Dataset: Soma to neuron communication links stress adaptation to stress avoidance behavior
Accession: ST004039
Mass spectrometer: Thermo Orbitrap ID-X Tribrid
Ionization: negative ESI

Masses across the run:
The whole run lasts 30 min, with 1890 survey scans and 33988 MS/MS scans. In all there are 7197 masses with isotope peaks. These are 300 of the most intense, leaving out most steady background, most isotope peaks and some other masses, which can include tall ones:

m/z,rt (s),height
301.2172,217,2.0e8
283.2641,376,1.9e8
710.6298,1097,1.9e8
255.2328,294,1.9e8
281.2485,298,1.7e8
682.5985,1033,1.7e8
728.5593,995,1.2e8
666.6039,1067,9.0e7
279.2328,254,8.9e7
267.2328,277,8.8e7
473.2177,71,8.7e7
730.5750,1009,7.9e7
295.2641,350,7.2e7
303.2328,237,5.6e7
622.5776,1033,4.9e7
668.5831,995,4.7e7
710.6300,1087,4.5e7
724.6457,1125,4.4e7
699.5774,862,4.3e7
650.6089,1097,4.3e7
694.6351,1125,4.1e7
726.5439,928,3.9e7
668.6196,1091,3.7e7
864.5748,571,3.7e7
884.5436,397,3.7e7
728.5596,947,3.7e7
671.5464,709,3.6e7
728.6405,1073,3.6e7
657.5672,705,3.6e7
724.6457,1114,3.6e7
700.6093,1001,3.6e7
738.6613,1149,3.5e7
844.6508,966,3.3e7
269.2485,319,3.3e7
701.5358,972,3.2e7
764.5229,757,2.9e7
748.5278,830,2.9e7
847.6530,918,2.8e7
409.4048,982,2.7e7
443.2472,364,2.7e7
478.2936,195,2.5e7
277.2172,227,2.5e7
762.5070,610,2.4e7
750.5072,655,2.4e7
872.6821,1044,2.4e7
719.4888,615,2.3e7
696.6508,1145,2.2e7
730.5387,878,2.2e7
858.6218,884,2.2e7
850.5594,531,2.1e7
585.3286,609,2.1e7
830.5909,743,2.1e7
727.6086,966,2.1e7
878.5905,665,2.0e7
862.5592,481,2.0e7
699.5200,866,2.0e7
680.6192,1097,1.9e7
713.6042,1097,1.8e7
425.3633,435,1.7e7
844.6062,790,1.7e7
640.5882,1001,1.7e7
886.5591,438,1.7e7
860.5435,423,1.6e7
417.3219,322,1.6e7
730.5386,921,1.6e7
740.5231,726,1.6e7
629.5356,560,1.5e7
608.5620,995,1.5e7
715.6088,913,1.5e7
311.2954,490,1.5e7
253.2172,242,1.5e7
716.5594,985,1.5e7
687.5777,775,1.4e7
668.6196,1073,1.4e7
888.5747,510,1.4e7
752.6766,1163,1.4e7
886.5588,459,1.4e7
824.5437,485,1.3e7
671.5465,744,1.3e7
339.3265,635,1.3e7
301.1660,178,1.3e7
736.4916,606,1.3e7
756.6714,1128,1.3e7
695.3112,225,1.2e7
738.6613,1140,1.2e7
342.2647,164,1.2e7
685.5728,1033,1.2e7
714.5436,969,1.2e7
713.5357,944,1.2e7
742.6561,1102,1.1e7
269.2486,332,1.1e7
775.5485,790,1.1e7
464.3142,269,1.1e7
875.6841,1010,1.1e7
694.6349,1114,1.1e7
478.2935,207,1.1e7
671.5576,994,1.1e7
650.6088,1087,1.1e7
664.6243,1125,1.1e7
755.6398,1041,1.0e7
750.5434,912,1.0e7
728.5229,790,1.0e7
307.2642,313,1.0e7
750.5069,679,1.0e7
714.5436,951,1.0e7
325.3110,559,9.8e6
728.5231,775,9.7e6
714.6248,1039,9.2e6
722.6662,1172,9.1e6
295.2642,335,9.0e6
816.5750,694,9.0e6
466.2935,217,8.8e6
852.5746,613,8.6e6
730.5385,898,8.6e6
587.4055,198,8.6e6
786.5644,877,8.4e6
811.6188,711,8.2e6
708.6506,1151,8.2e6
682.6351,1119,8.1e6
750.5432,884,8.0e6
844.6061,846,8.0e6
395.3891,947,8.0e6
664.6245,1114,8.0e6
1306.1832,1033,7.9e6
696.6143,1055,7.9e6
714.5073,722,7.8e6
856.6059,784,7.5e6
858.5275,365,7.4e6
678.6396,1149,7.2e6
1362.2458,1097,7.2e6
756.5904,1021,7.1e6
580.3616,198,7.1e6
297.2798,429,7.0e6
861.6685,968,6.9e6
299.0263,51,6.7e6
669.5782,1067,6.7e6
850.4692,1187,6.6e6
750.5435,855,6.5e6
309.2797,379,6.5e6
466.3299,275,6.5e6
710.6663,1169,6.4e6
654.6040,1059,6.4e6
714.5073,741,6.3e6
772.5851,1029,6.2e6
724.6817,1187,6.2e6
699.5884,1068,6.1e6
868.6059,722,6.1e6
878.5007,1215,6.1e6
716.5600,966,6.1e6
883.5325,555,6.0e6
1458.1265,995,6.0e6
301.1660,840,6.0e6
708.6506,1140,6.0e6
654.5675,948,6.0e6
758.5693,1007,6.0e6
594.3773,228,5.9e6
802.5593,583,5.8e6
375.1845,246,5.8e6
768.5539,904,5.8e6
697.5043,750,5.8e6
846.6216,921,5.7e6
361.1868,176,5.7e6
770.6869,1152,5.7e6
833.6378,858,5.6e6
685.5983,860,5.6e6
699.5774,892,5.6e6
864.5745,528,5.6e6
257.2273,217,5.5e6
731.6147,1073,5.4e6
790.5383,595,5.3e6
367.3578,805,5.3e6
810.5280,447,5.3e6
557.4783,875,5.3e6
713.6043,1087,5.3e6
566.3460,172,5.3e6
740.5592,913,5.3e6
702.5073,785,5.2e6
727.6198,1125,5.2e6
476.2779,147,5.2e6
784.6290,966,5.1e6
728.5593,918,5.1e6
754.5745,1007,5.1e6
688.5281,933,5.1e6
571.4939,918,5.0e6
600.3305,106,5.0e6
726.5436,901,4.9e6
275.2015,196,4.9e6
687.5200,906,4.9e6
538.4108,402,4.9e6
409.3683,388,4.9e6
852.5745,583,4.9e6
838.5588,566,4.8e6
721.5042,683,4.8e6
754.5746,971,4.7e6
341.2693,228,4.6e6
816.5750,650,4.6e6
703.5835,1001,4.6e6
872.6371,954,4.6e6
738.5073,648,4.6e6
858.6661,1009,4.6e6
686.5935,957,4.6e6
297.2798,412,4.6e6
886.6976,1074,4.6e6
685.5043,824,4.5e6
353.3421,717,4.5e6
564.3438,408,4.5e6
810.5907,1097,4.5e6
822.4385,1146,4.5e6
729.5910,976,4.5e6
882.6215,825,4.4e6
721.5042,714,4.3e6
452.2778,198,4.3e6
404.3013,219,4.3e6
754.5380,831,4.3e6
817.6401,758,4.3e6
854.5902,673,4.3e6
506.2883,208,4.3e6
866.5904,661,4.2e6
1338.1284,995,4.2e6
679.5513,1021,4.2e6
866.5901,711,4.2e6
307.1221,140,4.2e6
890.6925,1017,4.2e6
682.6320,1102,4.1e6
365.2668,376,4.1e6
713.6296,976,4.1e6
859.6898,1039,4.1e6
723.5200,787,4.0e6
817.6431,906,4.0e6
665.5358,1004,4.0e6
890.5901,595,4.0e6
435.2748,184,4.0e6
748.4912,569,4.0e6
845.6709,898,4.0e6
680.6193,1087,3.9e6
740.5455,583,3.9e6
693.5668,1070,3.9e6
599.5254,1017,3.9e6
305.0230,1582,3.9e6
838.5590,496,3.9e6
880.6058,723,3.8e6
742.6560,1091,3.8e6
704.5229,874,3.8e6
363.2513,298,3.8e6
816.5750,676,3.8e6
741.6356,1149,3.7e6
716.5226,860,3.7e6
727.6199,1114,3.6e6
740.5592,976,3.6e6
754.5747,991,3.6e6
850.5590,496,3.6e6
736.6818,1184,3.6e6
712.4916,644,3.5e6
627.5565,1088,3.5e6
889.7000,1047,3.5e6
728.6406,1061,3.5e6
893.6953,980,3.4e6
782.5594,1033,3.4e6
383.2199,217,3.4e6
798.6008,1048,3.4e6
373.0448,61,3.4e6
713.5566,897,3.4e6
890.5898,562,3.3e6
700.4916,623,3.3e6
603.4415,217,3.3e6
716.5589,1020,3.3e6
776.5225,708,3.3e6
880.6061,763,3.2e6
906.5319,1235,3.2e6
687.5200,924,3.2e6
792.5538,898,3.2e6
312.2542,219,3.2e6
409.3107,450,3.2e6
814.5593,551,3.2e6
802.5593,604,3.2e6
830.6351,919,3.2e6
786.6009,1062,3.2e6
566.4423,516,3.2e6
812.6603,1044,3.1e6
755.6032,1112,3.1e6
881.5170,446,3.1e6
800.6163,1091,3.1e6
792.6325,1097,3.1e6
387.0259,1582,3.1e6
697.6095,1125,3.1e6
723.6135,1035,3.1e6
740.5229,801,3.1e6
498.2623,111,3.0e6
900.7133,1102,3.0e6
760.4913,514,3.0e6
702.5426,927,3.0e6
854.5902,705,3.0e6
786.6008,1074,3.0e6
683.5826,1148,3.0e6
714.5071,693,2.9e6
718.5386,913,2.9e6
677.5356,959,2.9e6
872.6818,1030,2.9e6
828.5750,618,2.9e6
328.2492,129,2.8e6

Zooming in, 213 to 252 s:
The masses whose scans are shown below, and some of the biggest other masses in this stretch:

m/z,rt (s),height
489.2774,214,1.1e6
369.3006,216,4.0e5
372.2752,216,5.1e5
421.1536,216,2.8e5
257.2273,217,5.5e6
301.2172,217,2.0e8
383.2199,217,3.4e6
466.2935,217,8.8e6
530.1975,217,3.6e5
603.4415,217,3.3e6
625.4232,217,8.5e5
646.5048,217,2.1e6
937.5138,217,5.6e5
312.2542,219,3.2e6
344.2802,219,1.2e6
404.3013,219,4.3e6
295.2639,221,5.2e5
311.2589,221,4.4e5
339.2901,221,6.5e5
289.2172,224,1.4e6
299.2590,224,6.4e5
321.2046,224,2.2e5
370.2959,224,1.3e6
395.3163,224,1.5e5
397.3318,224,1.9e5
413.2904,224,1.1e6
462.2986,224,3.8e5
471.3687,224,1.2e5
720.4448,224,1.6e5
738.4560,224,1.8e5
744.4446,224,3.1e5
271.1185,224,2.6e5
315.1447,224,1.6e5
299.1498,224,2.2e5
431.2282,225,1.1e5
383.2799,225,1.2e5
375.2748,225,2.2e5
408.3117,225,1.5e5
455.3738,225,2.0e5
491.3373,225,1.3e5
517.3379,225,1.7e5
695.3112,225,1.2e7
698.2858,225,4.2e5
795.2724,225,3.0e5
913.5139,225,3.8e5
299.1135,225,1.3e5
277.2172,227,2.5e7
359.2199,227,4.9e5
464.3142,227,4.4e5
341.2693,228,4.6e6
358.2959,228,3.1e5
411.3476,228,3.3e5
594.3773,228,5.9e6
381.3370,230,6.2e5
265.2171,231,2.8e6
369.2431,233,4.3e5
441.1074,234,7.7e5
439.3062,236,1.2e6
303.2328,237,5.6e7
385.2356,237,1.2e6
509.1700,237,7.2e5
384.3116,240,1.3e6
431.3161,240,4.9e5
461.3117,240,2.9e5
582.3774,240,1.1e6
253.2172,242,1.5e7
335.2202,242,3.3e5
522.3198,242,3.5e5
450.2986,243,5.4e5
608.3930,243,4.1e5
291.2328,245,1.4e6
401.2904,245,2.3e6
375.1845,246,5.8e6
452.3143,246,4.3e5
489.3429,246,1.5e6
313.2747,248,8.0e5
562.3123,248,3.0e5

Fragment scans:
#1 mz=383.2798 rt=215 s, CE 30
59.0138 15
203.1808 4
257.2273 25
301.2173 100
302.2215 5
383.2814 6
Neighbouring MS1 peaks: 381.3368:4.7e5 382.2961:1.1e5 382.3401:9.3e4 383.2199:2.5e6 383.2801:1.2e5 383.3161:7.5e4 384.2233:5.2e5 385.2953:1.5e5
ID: Ion formula probably C22H39O5-. This scan alone may not settle the call. The spectrum may be mixed.
Peak formulas, by exact mass: 383.2814: precursor; 301.2173: C20H29O2-; 257.2273: C19H29-; 203.1808: C15H23-; 59.0138: C2H3O2-

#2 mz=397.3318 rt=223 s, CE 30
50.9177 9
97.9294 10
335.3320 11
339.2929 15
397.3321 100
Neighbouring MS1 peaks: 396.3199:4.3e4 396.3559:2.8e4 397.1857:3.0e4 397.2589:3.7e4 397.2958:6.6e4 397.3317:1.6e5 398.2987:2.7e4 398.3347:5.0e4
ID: Ion formula probably C24H45O4-. The spectrum may be mixed.

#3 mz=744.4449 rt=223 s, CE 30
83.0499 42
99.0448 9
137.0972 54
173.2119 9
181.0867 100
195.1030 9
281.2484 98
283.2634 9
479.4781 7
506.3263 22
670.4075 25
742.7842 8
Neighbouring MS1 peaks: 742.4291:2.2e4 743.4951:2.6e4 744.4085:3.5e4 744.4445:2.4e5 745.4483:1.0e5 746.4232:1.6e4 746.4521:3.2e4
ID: Ion formula probably C38H67NO11P-.
Peak formulas, by exact mass: 670.4075: C35H61NO9P- loss of C3H6O2; 506.3263: C25H49NO7P-; 283.2634: C18H35O2-; 281.2484: C18H33O2-; 195.1030: C11H15O3-; 181.0867: C10H13O3-; 137.0972: C9H13O-; 99.0448: C5H7O2-; 83.0499: C5H7O-

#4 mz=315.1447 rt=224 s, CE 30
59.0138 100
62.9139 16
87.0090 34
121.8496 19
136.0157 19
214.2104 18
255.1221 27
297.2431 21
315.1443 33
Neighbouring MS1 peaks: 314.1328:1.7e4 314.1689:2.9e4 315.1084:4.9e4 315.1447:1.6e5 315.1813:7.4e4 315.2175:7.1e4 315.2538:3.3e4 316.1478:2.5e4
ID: Ion formula probably C15H23O7-. This scan alone may not settle the call. The spectrum may be mixed.
Peak formulas, by exact mass: 315.1443: precursor; 136.0157: C7H4O3-•; 87.0090: C3H3O3-; 59.0138: C2H3O2-

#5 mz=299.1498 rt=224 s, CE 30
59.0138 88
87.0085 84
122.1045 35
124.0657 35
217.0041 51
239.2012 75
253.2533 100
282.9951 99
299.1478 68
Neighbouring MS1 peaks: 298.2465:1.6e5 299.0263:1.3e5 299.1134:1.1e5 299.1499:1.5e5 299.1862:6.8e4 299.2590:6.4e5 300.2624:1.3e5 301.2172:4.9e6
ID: Ion formula probably C15H23O6-. This ion alone may not settle the call. The spectrum may be mixed.

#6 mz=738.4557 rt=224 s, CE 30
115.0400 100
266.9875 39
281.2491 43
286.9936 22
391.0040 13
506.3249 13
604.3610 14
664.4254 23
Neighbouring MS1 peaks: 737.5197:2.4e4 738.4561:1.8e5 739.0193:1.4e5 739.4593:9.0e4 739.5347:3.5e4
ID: Ion formula probably C36H69NO12P-. This ion alone may not settle the call.
Peak formulas, by exact mass: 604.3610: C30H55NO9P-; 506.3249: C25H49NO7P-; 281.2491: C18H33O2-; 115.0400: C5H7O3-

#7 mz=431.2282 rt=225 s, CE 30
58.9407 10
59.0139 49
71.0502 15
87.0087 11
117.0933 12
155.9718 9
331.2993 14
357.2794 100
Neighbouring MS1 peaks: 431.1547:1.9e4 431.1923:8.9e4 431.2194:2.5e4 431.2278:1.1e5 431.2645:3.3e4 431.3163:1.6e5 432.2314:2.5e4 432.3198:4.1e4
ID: Ion formula C21H35O9-; adduct and structure open. This scan alone may not settle the call. Some main peaks are unassigned, so the spectrum may be mixed. The spectrum may be mixed.

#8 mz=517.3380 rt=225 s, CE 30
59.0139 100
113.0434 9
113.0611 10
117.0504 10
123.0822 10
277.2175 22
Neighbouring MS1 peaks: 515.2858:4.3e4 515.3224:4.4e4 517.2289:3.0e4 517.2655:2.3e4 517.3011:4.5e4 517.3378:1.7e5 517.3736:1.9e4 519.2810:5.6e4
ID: Formula: undetermined. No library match.

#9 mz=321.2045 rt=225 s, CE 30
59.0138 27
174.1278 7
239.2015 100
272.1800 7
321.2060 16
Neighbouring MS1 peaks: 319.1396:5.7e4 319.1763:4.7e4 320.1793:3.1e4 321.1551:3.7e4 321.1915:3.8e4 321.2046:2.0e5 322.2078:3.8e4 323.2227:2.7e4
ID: C17H30NaO4-; most likely C16H30O2 as [M-H+HCOONa]-. No structure assigned. This ion alone may not settle the call.
Peak formulas, by exact mass: 321.2060: precursor; 239.2015: C15H27O2- loss of C2H3NaO2; 59.0138: C2H3O2-

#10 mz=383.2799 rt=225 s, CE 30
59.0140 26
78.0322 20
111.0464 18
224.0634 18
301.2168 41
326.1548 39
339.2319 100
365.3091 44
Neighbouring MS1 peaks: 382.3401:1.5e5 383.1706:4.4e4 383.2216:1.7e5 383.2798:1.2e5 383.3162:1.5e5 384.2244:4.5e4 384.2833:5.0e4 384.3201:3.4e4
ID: Ion formula probably C22H39O5-. This scan alone may not settle the call. The spectrum may be mixed.

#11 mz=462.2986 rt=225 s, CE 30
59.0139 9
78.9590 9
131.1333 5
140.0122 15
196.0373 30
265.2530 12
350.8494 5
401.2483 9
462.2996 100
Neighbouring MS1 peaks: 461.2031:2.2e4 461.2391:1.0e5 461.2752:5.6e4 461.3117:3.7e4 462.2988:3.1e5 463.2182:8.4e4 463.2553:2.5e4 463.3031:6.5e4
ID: Ion formula C23H45NO6P-; adduct and structure open. Likely class: Glycerophospholipids.
Peak formulas, by exact mass: 462.2996: precursor; 265.2530: C18H33O-; 196.0373: C5H11NO5P-; 140.0122: C2H7NO4P-; 78.9590: O3P-; 59.0139: C2H3O2-

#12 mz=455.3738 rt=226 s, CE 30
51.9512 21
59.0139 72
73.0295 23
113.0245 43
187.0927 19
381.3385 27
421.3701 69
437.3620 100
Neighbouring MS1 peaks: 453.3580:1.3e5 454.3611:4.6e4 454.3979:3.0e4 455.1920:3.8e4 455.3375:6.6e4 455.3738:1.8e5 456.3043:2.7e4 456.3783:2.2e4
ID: Ion formula C27H51O5-; adduct and structure open.

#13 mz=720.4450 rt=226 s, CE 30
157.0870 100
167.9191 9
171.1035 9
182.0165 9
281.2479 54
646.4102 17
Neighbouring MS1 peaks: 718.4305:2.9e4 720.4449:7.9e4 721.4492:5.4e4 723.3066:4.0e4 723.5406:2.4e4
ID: Tentatively the lipid PC 26:2;O (C34H64NO9P, [M+CH3COO]-).
Peak formulas, by exact mass: 646.4102: C33H61NO9P- loss of C3H6O2; 281.2479: C18H33O2-; 171.1035: C9H15O3-; 157.0870: C8H13O3-

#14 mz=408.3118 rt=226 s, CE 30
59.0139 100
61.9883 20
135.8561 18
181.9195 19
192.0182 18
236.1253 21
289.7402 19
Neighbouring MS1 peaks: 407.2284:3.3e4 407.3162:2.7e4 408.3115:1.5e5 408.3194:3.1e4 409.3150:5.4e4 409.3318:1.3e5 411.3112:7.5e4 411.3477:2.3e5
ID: Formula candidates: C24H42NO4- 0.51. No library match.

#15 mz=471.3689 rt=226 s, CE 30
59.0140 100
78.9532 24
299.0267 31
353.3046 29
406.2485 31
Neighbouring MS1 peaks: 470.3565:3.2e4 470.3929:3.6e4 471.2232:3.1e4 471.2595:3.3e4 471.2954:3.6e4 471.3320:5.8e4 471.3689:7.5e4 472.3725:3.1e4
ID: Ion formula probably C27H51O6-. This ion alone may not settle the call. The spectrum may be mixed.

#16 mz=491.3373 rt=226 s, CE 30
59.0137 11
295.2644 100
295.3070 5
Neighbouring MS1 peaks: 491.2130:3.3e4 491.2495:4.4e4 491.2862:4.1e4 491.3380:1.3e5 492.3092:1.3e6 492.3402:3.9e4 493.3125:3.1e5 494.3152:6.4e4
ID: Ion formula probably C29H47O6-. This ion alone may not settle the call.
Peak formulas, by exact mass: 295.2644: C19H35O2-; 59.0137: C2H3O2-

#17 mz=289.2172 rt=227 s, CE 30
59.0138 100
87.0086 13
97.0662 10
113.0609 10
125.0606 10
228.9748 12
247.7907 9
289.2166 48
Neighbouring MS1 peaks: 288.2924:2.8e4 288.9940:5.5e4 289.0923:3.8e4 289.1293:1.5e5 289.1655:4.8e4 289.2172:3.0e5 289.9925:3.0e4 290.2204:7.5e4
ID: Ion formula probably C19H29O2-. The spectrum may be mixed.
Peak formulas, by exact mass: 289.2166: precursor; 125.0606: C7H9O2-; 113.0609: C6H9O2-; 97.0662: C6H9O-; 59.0138: C2H3O2-

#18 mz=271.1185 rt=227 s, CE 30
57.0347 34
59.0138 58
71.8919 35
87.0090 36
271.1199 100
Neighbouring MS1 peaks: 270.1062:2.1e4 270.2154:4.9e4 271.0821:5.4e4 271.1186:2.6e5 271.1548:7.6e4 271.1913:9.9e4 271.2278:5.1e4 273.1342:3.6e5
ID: Ion formula probably C13H19O6-. The spectrum may be mixed.
Peak formulas, by exact mass: 271.1199: precursor; 87.0090: C3H3O3-; 59.0138: C2H3O2-; 57.0347: C3H5O-

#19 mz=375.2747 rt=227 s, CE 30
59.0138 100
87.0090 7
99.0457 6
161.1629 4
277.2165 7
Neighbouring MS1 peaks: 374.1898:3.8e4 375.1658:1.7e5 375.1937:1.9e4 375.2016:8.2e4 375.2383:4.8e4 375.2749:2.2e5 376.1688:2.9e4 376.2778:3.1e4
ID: Ion formula C20H39O6-; adduct and structure open.
Peak formulas, by exact mass: 277.2165: C18H29O2-; 99.0457: C5H7O2-; 87.0090: C3H3O3-; 59.0138: C2H3O2-

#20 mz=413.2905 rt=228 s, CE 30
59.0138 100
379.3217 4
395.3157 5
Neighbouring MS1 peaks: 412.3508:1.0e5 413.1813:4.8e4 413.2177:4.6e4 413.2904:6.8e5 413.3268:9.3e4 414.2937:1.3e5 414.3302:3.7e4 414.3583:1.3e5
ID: Ion formula probably C23H41O6-. This scan alone may not settle the call.
Peak formulas, by exact mass: 59.0138: C2H3O2-

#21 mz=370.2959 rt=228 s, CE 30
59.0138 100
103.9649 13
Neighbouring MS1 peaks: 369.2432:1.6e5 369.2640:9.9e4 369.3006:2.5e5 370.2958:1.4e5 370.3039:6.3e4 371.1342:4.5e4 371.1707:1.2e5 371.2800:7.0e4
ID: Ion formula C21H40NO4-; adduct and structure open. This scan alone may not settle the call.
Peak formulas, by exact mass: 59.0138: C2H3O2-

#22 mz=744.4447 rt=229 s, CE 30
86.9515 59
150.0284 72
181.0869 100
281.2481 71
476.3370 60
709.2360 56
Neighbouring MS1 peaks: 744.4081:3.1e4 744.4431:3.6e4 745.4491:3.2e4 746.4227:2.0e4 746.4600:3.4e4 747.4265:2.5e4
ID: Probably PC 30:4;O3, C38H68NO11P, as [M-H]-. This scan alone may not settle the call.
Peak formulas, by exact mass: 476.3370: C28H46NO5-; 281.2481: C18H33O2-; 181.0869: C10H13O3-

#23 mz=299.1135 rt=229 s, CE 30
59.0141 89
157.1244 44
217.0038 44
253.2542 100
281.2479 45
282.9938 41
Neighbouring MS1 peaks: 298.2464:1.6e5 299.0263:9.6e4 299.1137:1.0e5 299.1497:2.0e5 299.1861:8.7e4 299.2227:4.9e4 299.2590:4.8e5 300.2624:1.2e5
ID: Ion formula C14H19O7-; adduct and structure open. This scan alone may not settle the call. The spectrum may be mixed.

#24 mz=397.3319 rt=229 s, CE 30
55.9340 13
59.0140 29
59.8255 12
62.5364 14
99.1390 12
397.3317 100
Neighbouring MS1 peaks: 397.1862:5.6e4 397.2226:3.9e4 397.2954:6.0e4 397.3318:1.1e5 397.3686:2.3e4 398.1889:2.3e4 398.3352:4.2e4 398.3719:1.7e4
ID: Ion formula C24H45O4-; adduct and structure open. This scan alone may not settle the call. The spectrum may be mixed.

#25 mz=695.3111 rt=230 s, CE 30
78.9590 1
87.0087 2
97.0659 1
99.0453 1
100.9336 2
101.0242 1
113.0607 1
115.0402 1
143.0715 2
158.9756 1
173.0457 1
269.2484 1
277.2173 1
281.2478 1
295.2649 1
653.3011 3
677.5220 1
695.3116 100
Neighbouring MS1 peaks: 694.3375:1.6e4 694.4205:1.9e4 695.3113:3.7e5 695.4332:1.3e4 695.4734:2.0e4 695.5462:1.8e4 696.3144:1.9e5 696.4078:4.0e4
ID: Mass differences fit C2H2O to 653.3011. Formula: undetermined. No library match.

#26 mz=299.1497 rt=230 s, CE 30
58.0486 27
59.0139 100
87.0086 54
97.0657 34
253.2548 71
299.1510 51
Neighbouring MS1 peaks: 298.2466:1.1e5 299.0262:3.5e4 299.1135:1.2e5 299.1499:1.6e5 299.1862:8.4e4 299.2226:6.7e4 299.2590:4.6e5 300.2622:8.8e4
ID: Ion formula probably C15H23O6-. The spectrum may be mixed.
Peak formulas, by exact mass: 299.1510: precursor; 97.0657: C6H9O-; 87.0086: C3H3O3-; 59.0139: C2H3O2-

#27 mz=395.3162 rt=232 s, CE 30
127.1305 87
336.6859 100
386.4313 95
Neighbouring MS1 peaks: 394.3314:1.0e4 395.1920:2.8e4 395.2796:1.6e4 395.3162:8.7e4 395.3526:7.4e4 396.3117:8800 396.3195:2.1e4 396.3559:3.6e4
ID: Ion formula probably C24H43O4-. This scan alone may not settle the call. The spectrum may be mixed.

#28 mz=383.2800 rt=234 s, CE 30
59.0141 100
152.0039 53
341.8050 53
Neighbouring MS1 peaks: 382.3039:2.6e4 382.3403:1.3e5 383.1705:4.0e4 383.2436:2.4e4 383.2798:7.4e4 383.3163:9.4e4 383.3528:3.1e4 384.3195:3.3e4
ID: Ion formula probably C22H39O5-. The spectrum may be mixed.

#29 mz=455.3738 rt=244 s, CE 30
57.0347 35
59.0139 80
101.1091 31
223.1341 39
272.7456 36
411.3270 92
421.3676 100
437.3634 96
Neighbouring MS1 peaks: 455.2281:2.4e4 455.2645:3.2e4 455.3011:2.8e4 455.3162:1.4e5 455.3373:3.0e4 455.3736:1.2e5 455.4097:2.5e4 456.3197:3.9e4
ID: Ion formula C27H51O5-; adduct and structure open. The spectrum may be mixed.

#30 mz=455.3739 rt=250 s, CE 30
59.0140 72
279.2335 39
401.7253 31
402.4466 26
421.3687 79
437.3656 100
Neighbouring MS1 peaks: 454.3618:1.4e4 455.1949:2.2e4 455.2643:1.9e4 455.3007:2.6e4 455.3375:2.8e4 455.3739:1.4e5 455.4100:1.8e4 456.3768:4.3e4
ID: Ion formula probably C27H51O5-.

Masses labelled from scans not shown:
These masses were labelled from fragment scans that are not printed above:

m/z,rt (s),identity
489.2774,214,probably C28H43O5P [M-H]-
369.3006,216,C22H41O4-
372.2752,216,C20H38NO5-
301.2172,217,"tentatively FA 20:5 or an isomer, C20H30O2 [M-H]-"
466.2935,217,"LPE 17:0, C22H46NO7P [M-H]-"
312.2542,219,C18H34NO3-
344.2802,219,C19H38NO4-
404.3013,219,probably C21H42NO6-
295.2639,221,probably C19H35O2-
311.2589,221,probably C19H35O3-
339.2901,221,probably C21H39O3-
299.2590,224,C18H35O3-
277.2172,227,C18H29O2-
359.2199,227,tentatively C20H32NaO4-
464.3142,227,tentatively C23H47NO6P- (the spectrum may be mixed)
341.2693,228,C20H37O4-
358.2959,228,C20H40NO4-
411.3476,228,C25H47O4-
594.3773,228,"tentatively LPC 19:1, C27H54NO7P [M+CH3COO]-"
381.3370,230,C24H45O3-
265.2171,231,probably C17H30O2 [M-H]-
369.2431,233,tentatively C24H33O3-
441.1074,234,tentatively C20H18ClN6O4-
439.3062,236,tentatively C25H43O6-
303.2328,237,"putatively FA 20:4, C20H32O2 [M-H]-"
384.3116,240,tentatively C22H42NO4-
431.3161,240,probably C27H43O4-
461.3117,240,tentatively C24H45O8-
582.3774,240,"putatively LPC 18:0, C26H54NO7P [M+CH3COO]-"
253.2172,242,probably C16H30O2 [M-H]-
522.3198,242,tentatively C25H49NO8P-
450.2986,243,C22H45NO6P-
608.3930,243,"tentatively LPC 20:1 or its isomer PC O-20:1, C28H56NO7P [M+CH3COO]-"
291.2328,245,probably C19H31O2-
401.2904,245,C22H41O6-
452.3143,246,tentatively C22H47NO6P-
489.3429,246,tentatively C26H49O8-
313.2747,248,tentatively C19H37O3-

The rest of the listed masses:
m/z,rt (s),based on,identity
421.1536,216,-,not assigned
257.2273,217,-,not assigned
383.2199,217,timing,probably [M-H+CH3COONa]- of the molecule that gives 301.2172 (tentatively FA 20:5 or an isomer)
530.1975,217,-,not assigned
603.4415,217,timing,probably [2M-H]- of the molecule that gives 301.2172 (tentatively FA 20:5 or an isomer)
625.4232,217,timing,probably [2M+Na-2H]- of the molecule that gives 301.2172 (tentatively FA 20:5 or an isomer)
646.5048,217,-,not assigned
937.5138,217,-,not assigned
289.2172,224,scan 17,tentatively C19H29O2- (the spectrum may be mixed)
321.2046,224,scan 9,probably C16H30O2 [M-H+HCOONa]-
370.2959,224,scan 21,probably C21H40NO4-
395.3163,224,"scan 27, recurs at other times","tentatively C24H43O4- (the spectrum may be mixed) (perhaps background, or a peak's tail)"
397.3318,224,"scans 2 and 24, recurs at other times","tentatively C24H45O4- (the spectrum may be mixed) (perhaps background, or a peak's tail)"
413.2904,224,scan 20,tentatively C23H41O6-
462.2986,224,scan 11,C23H45NO6P-
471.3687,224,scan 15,tentatively C27H51O6- (the spectrum may be mixed)
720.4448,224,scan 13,"tentatively PC 26:2;O, C34H64NO9P [M+CH3COO]-"
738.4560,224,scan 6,tentatively C36H69NO12P-
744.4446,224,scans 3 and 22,"likely PC 30:4;O3, C38H68NO11P [M-H]-"
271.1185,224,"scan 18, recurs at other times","tentatively C13H19O6- (the spectrum may be mixed) (perhaps background, or a peak's tail)"
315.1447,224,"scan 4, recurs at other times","tentatively C15H23O7- (the spectrum may be mixed) (perhaps background, or a peak's tail)"
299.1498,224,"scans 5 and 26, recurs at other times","tentatively C15H23O6- (the spectrum may be mixed) (perhaps background, or a peak's tail)"
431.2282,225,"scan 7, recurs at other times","probably C21H35O9- (the spectrum may be mixed) (perhaps background, or a peak's tail)"
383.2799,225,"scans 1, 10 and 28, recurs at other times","tentatively C22H39O5- (the spectrum may be mixed) (perhaps background, or a peak's tail)"
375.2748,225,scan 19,C20H39O6-
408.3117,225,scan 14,not assigned
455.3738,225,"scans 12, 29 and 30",probably C27H51O5-
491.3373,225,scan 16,tentatively C29H47O6-
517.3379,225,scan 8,not assigned
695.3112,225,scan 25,not assigned
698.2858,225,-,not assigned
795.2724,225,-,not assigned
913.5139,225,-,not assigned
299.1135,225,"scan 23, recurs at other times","probably C14H19O7- (the spectrum may be mixed) (perhaps background, or a peak's tail)"
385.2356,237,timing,probably [M-H+CH3COONa]- of the molecule that gives 303.2328 (putatively FA 20:4)
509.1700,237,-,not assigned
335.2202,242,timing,probably [M-H+CH3COONa]- of the molecule that gives 253.2172 (C16H30O2)
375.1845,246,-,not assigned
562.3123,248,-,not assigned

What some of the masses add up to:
- At 217 s, 4 masses probably come from one molecule, tentatively FA 20:5 or an isomer (C20H30O2): 301.2172 [M-H]-, 383.2199 [M-H+CH3COONa]-, 603.4415 [2M-H]- and 625.4232 [2M+Na-2H]-.
- At 237 s, 2 masses probably come from one molecule, putatively FA 20:4 (C20H32O2): 303.2328 [M-H]- and 385.2356 [M-H+CH3COONa]-.
- At 242 s, 2 masses probably come from one molecule, C16H30O2: 253.2172 [M-H]- and 335.2202 [M-H+CH3COONa]-.